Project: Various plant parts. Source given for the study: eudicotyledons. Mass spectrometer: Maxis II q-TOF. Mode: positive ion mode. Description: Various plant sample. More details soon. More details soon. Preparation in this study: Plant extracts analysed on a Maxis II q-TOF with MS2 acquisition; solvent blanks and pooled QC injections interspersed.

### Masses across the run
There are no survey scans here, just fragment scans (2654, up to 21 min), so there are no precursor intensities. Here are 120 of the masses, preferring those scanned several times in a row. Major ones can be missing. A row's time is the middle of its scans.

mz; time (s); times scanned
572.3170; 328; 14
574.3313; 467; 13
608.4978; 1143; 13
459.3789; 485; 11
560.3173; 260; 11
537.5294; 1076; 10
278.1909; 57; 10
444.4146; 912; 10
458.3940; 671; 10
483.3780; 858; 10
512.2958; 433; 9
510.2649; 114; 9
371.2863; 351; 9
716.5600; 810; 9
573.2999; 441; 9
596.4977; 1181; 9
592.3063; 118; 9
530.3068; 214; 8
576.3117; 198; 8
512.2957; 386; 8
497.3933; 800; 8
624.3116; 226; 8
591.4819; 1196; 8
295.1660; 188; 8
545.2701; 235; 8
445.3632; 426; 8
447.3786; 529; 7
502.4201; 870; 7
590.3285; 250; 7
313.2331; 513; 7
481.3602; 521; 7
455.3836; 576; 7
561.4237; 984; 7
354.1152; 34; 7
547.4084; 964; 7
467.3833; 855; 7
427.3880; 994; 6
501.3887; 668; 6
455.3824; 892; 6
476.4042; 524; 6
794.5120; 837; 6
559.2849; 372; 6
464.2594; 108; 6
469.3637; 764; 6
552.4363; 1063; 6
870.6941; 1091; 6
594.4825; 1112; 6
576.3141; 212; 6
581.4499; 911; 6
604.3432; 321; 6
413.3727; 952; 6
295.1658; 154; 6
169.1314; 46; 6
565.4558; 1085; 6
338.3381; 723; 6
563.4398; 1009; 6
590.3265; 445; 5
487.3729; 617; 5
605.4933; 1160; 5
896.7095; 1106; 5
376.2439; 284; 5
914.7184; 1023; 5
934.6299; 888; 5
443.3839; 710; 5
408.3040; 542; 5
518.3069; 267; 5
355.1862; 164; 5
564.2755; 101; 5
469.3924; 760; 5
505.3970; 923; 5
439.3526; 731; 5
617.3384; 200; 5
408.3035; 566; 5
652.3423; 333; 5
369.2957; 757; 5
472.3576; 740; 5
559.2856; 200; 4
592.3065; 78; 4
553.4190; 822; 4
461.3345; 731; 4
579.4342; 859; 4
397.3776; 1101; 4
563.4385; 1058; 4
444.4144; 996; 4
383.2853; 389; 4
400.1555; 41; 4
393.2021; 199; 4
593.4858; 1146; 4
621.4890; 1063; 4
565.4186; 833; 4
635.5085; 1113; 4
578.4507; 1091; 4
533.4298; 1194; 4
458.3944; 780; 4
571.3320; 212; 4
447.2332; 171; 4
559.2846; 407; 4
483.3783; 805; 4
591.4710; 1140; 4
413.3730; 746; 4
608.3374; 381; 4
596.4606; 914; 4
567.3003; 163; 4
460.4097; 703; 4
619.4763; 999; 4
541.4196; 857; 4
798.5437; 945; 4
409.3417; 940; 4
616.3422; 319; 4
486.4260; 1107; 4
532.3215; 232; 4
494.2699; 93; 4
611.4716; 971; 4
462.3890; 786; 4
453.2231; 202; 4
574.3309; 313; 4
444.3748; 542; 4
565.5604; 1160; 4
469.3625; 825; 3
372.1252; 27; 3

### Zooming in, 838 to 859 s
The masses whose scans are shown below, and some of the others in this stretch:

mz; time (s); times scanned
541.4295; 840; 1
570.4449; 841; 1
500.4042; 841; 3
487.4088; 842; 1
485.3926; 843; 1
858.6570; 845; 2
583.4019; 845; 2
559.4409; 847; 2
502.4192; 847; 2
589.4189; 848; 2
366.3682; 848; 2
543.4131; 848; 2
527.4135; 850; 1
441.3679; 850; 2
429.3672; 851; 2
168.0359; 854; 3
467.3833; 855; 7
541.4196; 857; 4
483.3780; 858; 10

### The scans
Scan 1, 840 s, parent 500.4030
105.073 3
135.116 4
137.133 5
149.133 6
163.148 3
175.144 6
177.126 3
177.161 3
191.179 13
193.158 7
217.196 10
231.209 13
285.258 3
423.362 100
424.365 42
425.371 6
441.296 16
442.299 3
Candidate ion formulas, none certain: C27H54N3O5+, score 0.31. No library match.

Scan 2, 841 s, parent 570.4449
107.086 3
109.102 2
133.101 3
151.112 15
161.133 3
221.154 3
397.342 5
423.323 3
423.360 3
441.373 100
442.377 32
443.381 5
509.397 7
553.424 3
Candidate ion formulas, none certain: C31H60N3O6+, score 0.12; C36H60NO4+, score 0.09. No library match.

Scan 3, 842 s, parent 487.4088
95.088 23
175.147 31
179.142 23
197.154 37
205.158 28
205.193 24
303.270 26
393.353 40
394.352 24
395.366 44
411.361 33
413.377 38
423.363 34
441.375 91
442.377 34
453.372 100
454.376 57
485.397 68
Candidate ion formulas, none certain: C32H55O3+, score 0.24. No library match.

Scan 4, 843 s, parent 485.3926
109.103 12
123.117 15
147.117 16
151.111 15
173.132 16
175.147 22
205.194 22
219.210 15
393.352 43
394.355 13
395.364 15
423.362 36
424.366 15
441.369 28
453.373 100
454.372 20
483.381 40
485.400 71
No formula scored well. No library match.

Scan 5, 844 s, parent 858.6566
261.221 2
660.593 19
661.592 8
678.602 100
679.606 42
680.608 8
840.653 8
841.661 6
Probably HexCer 42:2;O5, C48H91NO11, as [M+H]+. A better scan would help confirm this.

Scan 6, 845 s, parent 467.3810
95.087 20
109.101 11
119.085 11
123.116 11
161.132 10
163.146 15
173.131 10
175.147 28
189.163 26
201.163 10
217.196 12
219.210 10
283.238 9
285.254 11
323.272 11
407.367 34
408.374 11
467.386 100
Best ion formula, uncertain: C27H51N2O4+. Another ion of the same compound would help confirm this.

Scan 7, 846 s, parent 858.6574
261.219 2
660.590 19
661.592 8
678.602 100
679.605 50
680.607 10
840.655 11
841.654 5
Probably HexCer 42:2;O5, C48H91NO11, as [M+H]+.

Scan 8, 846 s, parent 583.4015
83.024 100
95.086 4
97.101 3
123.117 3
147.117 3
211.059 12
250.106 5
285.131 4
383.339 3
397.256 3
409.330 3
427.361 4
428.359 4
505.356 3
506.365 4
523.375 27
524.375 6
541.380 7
Best ion formula, uncertain: C36H55O6+. A better scan would help confirm this. Much of the strong signal is not assigned to this ion.

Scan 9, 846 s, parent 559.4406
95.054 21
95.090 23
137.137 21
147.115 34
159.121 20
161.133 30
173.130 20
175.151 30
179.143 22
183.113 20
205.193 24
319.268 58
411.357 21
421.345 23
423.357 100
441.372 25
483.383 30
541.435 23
No formula scored well. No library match.

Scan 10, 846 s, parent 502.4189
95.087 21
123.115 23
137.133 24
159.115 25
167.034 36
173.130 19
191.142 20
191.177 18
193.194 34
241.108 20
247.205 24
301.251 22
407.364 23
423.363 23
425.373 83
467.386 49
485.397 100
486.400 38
By mass alone: 137.133 C10H17+. No formula scored well. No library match.

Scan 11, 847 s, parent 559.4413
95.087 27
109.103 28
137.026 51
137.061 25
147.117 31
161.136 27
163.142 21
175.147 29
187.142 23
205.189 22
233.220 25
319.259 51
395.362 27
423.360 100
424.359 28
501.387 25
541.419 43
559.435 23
Best ion formula, uncertain: C34H59N2O4+. Another ion of the same compound would help confirm this.

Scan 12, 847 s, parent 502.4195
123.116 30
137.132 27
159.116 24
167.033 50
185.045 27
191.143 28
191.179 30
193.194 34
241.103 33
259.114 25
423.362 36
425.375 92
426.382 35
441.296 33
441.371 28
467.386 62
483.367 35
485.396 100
Mass differences fit NH3 to 485.396, H2O + NH3 to 467.386. Best ion formula, uncertain: C32H56NO3+. A better scan would help confirm this.

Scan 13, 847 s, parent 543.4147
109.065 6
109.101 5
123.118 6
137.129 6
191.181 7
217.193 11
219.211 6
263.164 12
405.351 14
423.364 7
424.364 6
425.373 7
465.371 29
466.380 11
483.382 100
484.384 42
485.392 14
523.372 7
Mass differences fit C6H6 to 465.371. No formula scored well. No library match.

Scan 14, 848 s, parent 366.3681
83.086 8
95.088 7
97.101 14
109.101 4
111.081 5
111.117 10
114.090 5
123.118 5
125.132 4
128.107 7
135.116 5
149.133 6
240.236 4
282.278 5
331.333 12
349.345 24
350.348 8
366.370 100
C24H48NO+; most likely C24H47NO as [M+H]+. No structure assigned. Likely class: Fatty Acyls.

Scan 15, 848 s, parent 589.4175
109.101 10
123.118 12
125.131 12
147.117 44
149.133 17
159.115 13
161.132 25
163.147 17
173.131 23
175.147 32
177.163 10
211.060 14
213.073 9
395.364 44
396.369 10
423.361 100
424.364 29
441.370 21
By mass alone: 125.131 C9H17+. No formula scored well. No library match.

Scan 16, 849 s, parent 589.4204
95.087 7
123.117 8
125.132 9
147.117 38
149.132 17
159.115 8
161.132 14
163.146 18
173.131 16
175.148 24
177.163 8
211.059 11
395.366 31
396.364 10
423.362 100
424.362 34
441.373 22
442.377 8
By mass alone: 125.132 C9H17+, 95.087 C7H11+. Candidate ion formulas, none certain: C34H57N2O6+, score 0.09. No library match.

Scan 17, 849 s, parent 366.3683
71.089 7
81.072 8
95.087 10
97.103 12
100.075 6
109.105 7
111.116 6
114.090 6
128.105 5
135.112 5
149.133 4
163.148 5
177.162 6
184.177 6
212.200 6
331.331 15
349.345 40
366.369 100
Mass differences fit H2O + NH3 to 331.331. A weak lead: FA 24:1 amide, C24H47NO, [M+H]+. A better scan would help confirm this.

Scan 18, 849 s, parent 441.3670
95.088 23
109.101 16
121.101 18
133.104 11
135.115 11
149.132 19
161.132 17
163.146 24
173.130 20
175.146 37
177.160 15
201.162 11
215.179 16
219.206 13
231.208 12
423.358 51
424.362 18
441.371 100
Mass differences fit H2O to 423.358. Ion formula C30H49O2+; adduct and structure open. A better scan would help confirm this.

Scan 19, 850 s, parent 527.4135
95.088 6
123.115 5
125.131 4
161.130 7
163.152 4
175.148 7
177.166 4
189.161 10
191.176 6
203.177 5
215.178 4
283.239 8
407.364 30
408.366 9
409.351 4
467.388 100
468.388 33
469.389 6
Mass differences fit C2H4O2 to 467.388. Best ion formula, uncertain: C34H55O4+.

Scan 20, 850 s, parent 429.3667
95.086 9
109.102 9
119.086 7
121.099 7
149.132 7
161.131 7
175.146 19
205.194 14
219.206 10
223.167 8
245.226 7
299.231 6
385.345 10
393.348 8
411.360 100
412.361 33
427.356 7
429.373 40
By mass alone: 109.102 C8H13+, 95.086 C7H11+. Candidate ion formulas, none certain: C24H49N2O4+, score 0.50. If right, neutral C24H48N2O4, [M+H]+. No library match.

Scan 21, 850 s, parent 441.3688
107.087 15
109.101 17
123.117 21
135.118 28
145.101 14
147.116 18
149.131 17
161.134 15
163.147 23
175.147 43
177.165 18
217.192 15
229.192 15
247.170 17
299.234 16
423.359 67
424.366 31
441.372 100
Best ion formula, uncertain: C30H49O2+.

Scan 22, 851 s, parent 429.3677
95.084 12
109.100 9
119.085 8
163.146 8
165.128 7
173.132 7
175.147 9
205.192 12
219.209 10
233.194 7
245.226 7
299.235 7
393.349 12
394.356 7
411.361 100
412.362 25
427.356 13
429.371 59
Mass differences fit 2 H2O to 393.349. C29H49O2+; most likely C29H48O2 as [M+H]+. No structure assigned. A better scan would help confirm this.
Chance of each structure for C29H48O2 [M+H]+: CCC(CCC(C)C1CCC2C3C(=O)C=C4CC(O)CCC4(C)C3CCC12C)C(C)C (0.10); CCC(CCC(C)C1CCC2C3C(C=O)=C4CC(O)CCC4(C)C3CCC12C)C(C)C (0.06); Stigmastane-3,6-dione, CCC(CCC(C)C1CCC2C3CC(=O)C4CC(=O)CCC4(C)C3CCC12C)C(C)C (0.03); other (0.81)

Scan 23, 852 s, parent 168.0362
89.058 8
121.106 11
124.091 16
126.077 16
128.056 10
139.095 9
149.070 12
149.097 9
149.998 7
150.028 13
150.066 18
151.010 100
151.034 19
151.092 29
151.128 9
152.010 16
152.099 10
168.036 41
Mass differences fit NH3 to 151.010. By mass alone: 89.058 C4H9O2+. No formula scored well. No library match.

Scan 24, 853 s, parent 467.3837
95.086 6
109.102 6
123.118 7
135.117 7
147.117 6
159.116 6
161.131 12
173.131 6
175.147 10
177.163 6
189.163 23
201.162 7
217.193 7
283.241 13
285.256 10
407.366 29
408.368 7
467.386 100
C32H51O2+; most likely C32H52O3 as [M+H-H2O]+. No structure assigned. A better scan would help confirm this.

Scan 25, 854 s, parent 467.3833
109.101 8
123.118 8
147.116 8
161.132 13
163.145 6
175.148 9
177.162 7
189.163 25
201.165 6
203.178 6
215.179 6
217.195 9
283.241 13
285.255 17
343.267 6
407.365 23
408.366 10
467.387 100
Mass differences fit C2H4O2 to 407.365. Best ion formula, uncertain: C32H51O2+. A better scan would help confirm this.

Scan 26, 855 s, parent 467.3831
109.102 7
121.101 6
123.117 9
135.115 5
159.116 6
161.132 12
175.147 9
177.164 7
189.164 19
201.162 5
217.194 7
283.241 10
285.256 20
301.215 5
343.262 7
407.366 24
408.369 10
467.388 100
Best ion formula, uncertain: C32H51O2+. A better scan would help confirm this.

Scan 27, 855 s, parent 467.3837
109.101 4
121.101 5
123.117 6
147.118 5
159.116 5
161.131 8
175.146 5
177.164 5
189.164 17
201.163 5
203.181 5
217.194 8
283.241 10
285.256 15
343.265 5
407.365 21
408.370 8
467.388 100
Mass differences fit C2H4O2 to 407.365. Best ion formula, uncertain: C32H51O2+. A better scan would help confirm this.

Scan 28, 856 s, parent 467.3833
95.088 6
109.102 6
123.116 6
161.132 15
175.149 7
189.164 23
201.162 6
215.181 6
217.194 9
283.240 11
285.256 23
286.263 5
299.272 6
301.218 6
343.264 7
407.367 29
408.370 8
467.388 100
Best ion formula, uncertain: C32H51O2+. A better scan would help confirm this.

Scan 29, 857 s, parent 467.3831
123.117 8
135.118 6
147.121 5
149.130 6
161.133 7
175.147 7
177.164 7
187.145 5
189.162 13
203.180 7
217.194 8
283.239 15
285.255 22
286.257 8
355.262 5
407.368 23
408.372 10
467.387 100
Best ion formula, uncertain: C32H51O2+. A better scan would help confirm this.

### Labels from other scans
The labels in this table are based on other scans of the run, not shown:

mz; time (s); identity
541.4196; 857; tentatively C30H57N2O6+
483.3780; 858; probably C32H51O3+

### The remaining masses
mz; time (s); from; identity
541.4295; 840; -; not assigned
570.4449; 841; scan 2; not assigned
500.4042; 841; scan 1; not assigned
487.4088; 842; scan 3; not assigned
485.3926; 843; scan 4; not assigned
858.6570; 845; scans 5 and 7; likely HexCer 42:2;O5, C48H91NO11 [M+H]+
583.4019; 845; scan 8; tentatively C36H55O6+ (the spectrum may be mixed)
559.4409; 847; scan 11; tentatively C34H59N2O4+
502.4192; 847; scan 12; tentatively C32H56NO3+
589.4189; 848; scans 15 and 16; not assigned
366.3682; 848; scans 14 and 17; tentatively FA 24:1 amide, C24H47NO [M+H]+, usually a lab contaminant
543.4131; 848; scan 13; not assigned
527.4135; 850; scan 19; tentatively C34H55O4+
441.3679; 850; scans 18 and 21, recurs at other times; probably C30H49O2+ (perhaps background, or a peak's tail)
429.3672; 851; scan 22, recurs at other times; probably C29H48O2 [M+H]+ (perhaps background, or a peak's tail)
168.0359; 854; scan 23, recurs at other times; not assigned (perhaps background, or a peak's tail)
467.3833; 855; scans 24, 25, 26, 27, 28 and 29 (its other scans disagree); probably C32H52O3 [M+H-H2O]+